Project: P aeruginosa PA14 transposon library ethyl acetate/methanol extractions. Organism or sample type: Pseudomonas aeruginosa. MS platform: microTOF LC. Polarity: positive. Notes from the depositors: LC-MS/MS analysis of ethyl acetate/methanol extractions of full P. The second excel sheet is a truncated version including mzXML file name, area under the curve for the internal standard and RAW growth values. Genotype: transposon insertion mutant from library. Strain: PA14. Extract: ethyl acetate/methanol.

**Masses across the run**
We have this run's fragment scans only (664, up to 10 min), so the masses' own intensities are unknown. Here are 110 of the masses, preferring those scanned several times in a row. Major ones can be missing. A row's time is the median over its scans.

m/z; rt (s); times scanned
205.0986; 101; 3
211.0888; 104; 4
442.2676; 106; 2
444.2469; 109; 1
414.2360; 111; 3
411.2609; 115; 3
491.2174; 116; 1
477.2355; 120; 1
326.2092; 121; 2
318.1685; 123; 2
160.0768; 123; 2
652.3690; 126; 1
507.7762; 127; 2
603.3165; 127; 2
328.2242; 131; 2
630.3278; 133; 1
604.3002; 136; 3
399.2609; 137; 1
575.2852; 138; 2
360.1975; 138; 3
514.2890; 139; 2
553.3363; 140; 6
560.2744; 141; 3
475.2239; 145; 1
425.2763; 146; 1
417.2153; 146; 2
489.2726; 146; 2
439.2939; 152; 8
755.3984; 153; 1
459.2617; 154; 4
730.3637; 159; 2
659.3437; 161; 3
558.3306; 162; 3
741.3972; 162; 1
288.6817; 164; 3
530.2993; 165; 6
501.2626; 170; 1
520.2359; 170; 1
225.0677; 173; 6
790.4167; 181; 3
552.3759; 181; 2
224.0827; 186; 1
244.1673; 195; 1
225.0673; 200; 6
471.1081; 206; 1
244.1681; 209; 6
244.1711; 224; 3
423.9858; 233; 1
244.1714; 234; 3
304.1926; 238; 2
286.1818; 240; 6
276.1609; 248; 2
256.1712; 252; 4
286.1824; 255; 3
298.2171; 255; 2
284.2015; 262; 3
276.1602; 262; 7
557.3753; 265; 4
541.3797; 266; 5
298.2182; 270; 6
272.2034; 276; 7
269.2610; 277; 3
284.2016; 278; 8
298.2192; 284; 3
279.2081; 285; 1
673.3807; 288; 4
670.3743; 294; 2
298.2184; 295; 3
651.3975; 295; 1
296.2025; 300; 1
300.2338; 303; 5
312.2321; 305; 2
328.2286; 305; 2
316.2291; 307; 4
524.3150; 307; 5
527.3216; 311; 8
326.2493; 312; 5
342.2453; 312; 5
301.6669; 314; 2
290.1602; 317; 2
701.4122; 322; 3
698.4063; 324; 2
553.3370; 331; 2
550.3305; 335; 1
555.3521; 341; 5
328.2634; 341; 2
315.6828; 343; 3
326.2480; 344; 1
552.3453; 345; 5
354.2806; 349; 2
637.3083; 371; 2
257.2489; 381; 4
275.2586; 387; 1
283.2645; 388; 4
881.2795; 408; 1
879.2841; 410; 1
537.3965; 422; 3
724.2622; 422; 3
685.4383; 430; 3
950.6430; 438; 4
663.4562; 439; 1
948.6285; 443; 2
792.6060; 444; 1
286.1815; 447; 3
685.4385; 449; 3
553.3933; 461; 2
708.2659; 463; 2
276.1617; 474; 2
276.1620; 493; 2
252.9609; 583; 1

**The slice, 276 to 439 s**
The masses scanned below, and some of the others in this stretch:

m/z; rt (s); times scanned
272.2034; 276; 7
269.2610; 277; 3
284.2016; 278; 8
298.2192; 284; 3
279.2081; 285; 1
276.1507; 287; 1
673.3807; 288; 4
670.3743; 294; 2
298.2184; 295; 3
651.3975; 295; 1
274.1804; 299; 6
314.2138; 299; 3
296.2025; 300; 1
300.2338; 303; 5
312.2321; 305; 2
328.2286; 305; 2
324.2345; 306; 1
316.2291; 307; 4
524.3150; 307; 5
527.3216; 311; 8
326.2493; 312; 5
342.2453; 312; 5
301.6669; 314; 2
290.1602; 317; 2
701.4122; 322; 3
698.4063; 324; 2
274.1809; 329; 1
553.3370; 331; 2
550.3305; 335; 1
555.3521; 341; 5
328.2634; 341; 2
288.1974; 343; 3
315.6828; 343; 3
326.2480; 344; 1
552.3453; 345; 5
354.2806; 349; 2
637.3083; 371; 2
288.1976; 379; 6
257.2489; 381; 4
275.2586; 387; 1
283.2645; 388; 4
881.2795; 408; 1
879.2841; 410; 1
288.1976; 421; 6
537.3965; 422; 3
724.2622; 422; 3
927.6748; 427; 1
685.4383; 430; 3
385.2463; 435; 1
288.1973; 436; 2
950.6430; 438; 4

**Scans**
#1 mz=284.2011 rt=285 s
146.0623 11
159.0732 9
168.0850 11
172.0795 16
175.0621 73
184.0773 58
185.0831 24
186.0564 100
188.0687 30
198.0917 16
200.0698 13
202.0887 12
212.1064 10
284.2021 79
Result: Likely calcium adduct ion: CaC13H30N3O+.

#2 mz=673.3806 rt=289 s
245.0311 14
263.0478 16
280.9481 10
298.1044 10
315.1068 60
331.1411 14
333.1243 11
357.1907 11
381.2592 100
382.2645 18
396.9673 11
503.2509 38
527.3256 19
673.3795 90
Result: Best ion formula, uncertain: C32H58NaO13+.
Fragment ions:
  673.3795: precursor
  527.3256: C28H47O9+
  331.1411: C15H23O8+
  245.0311: C9H9O8+
Chance of each structure for C32H58O13 [M+Na]+:
  Rha-Rha-C10-C10, CCCCCCCC(CC(=O)O)OC(=O)CC(CCCCCCC)OC1OC(C)C(O)C(O)C1OC1OC(C)C(O)C(O)C1O, p=38%
  CCCCCCCC(CC(=O)O)OC(=O)CC(CCCCCCC)OC1OC(C)C(O)C(OC2OC(C)C(O)C(O)C2O)C1O, p=6%
  CCCCCC(C)C(CC(=O)O)OC(=O)CC(OC1OC(C)C(O)C(O)C1OC1OC(C)C(O)C(O)C1O)C(C)CCCCC, p=4%
  other, p=52%

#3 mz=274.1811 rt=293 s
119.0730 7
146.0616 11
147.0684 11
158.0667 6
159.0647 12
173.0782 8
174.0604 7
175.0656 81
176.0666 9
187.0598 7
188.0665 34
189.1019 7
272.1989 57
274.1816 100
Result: Best ion formula, uncertain: C17H24NO2+. This scan alone may not settle the call. Much of the strong signal is not assigned to this ion.

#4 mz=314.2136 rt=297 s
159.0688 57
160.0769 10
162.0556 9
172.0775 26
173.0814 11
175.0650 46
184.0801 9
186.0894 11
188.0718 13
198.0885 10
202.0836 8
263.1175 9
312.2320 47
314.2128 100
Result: Best ion formula, uncertain: C20H28NO2+.

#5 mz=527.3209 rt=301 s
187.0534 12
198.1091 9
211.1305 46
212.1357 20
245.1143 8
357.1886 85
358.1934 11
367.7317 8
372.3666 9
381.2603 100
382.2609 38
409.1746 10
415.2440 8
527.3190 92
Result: [M+Na]+ of C26H48O9; probably Rha-C10-C10, CCCCCCCC(CC(=O)O)OC(=O)CC(CCCCCCC)OC1OC(C)C(O)C(O)C1O or a near isomer. Class: Fatty Acyls.
Fragment ions:
  527.3190: precursor
  381.2603: C20H38NaO5+

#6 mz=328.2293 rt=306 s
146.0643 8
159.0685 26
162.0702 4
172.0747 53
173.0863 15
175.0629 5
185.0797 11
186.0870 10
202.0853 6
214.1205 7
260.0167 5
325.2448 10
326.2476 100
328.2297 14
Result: Ion C21H30NO2+, likely [M+H]+ of C21H29NO2; structure open.

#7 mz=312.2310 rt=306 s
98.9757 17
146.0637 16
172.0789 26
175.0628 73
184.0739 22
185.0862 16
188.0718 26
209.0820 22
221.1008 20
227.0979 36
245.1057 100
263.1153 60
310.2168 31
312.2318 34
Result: Best ion formula, uncertain: C21H30NO+. This scan alone may not settle the call. Much of the strong signal is not assigned to this ion.

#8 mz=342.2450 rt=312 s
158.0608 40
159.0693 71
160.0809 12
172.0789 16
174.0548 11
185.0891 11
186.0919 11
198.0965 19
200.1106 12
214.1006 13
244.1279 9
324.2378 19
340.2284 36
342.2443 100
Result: Best ion formula, uncertain: C22H32NO2+.
Fragment ions:
  342.2443: precursor
  186.0919: C12H12NO+
  174.0548: C10H8NO2+
  158.0608: C10H8NO+

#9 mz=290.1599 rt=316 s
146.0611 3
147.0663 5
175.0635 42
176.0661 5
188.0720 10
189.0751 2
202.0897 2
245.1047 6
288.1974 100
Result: Best ion formula, uncertain: C14H20N5O2+. Much of the strong signal is not assigned to this ion.

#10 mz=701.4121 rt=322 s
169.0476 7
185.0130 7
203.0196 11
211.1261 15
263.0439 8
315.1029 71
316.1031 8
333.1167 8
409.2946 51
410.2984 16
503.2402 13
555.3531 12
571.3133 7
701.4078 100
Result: Ion C34H62NaO13+, likely [M+Na]+ of C34H62O13; structure open. Class: Fatty Acyls. This scan alone may not settle the call.
Fragment ions:
  701.4078: precursor
  571.3133: C27H48NaO11+
  503.2402: C22H40NaO11+
  203.0196: C7H7O7+
Chance of each structure for C34H62O13 [M+Na]+:
  CCCCCCCCCC(CC(=O)O)OC(=O)CC(CCCCCCC)OC1OC(C)C(O)C(O)C1OC1OC(C)C(O)C(O)C1O, p=28%
  other, p=72%

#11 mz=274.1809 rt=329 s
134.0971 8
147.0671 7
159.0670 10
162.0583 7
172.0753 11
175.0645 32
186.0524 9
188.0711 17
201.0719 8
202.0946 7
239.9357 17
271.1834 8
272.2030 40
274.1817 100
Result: Best ion formula, uncertain: C17H24NO2+. This scan alone may not settle the call.

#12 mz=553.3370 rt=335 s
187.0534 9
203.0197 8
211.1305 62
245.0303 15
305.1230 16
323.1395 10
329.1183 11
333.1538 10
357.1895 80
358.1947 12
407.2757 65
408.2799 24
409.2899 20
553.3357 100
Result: Ion C28H50NaO9+, likely [M+Na]+ of C28H50O9; structure open. Class: Fatty Acyls. This scan alone may not settle the call.
Fragment ions:
  553.3357: precursor
  407.2757: C22H40NaO5+
  329.1183: C13H22NaO8+
  245.0303: C9H9O8+
  203.0197: C7H7O7+
Chance of each structure for C28H50O9 [M+Na]+:
  CCCCCCC=CCC(CC(=O)OC(CCCCCCC)CC(=O)O)OC1OC(C)C(O)C(O)C1O, p=9%
  CCCCCCCC=CC(CC(=O)O)OC(=O)CC(CCCCCCC)OC1OC(C)C(O)C(O)C1O (in silico), p=9%
  other, p=82%

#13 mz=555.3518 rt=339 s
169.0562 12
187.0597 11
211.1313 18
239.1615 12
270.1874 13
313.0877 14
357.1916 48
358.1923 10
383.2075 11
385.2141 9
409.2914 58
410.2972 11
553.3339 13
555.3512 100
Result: [M+Na]+ of C28H52O9; a weak lead is CCCCCCCCCC(CC(=O)O)OC(=O)CC(CCCCCCC)OC1OC(C)C(O)C(O)C1O or something close to it. Class: Fatty Acyls. This scan alone may not settle the call.
Fragment ions:
  555.3512: precursor
  409.2914: C22H42NaO5+
  383.2075: C18H32NaO7+
  313.0877: C12H18NaO8+
Chance of each structure for C28H52O9 [M+Na]+:
  CCCCCCCCCC(CC(=O)O)OC(=O)CC(CCCCCCC)OC1OC(C)C(O)C(O)C1O, p=36%
  CCCCCCCCCC(CC(=O)OC(CCCCCCC)CC(=O)O)OC1OC(C)C(O)C(O)C1O, p=9%
  other, p=55%

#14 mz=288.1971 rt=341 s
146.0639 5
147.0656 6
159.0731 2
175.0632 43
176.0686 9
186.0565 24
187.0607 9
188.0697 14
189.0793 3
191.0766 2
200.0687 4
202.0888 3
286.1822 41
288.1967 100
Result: The ion is C18H26NO2+.

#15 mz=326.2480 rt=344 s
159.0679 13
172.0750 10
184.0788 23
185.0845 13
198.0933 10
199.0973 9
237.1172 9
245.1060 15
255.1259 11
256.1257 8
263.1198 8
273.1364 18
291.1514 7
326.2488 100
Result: Best ion formula, uncertain: C22H32NO+. This scan alone may not settle the call.

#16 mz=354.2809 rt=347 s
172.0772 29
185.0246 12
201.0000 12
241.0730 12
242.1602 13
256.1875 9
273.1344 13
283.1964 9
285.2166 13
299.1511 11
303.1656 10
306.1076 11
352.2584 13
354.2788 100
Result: Best ion formula, uncertain: C24H36NO+. This scan alone may not settle the call.

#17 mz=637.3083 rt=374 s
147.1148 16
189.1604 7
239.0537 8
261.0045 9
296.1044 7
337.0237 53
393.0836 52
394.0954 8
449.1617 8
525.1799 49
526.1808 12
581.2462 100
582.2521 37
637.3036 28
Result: Best ion formula, uncertain: C33H51O8P2+.
Fragment ions:
  637.3036: precursor
  581.2462: C29H43O8P2+ loss of C4H8
  525.1799: C25H35O8P2+
  449.1617: C23H31O5P2+
  393.0836: C15H23O8P2+
Chance of each structure for C33H50O8P2 [M+H]+:
  CC(C)(C)c1ccc(OP2(=O)OCC3(CO2)COP(=O)(Oc2ccc(C(C)(C)C)cc2C(C)(C)C)OC3)c(C(C)(C)C)c1, p=47%
  other, p=53%

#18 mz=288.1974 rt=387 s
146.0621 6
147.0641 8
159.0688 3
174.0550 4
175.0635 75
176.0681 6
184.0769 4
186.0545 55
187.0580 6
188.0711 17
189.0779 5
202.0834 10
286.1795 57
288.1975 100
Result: The ion is C18H26NO2+.

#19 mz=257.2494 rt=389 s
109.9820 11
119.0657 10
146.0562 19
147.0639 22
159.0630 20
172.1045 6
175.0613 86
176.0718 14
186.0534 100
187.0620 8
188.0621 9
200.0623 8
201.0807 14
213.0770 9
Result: Best ion formula, uncertain: C16H33O2+. This scan alone may not settle the call. Much of the strong signal is not assigned to this ion.

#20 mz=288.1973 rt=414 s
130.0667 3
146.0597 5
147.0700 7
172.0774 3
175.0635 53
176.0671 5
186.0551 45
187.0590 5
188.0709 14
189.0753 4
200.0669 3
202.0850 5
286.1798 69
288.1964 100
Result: Likely calcium adduct ion: CaC17H30N+.

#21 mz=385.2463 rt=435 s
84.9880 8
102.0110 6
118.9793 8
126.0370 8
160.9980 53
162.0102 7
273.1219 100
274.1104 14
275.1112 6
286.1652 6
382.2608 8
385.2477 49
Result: Ion C19H37N4S2+, likely [M+H]+ of C19H36N4S2; structure open. This scan alone may not settle the call.
Fragment ions:
  385.2477: precursor
  286.1652: C15H28NS2+ loss of C4H9N3
  273.1219: C11H21N4S2+
  126.0370: C6H8NS+
Chance of each structure for C19H36N4S2 [M+H]+:
  6-(dioctylamino)-1H-1,3,5-triazine-2,4-dithione, CCCCCCCCN(CCCCCCCC)c1nc(=S)[nH]c(=S)[nH]1, p=14%
  4,6-bis(octylsulfanyl)-1,3,5-triazin-2-amine, CCCCCCCCSc1nc(N)nc(SCCCCCCCC)n1, p=6%
  6-[bis(2-ethylhexyl)amino]-1H-1,3,5-triazine-2,4-dithione, CCCCC(CC)CN(CC(CC)CCCC)c1nc(=S)[nH]c(=S)[nH]1, p=5%
  other, p=75%

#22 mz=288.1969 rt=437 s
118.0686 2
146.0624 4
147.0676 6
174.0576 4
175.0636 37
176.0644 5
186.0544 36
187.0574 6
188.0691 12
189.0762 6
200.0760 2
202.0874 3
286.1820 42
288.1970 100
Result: The ion is C18H26NO2+.

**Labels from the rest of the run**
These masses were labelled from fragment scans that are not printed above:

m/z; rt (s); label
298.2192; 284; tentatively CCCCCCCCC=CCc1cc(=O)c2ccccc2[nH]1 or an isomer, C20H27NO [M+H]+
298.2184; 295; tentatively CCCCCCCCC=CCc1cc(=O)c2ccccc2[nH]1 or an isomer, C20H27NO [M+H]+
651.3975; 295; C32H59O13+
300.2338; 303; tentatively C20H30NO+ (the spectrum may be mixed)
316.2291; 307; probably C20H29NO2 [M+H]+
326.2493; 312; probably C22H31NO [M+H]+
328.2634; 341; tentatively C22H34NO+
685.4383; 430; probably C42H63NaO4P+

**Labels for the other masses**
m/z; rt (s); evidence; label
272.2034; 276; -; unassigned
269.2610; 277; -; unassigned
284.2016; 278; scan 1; probably a calcium adduct ion
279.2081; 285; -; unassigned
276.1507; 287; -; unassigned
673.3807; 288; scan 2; tentatively C32H58NaO13+
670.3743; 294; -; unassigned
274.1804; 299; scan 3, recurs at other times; tentatively C17H24NO2+ (the spectrum may be mixed) (perhaps background, or a peak's tail)
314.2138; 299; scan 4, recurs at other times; tentatively C20H28NO2+ (perhaps background, or a peak's tail)
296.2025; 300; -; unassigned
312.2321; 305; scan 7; tentatively C21H30NO+ (the spectrum may be mixed)
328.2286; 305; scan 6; probably C21H29NO2 [M+H]+
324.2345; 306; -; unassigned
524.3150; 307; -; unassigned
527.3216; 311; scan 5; likely Rha-C10-C10 or an isomer, C26H48O9 [M+Na]+
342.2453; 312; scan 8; tentatively C22H32NO2+
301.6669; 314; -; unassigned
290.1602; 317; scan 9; tentatively C14H20N5O2+ (the spectrum may be mixed)
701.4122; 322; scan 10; probably C34H62O13 [M+Na]+
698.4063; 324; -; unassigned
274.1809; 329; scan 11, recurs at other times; tentatively C17H24NO2+ (perhaps background, or a peak's tail)
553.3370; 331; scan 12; probably C28H50O9 [M+Na]+
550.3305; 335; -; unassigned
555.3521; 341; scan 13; tentatively CCCCCCCCCC(CC(=O)O)OC(=O)CC(CCCCCCC)OC1OC(C)C(O)C(O)C1O or an isomer, C28H52O9 [M+Na]+
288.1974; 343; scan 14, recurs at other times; probably C18H26NO2+ (perhaps background, or a peak's tail)
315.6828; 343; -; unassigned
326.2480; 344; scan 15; tentatively C22H32NO+
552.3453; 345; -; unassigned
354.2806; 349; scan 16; tentatively C24H36NO+
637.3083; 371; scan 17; tentatively C33H51O8P2+
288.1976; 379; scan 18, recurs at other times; probably C18H26NO2+ (perhaps background, or a peak's tail)
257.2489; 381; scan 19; tentatively C16H33O2+ (the spectrum may be mixed)
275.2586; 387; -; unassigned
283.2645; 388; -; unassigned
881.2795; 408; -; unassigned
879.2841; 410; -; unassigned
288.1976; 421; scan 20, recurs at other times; probably a calcium adduct ion (perhaps background, or a peak's tail)
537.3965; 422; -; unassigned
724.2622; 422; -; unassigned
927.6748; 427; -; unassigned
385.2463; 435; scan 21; probably C19H36N4S2 [M+H]+
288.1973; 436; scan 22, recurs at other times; probably C18H26NO2+ (perhaps background, or a peak's tail)
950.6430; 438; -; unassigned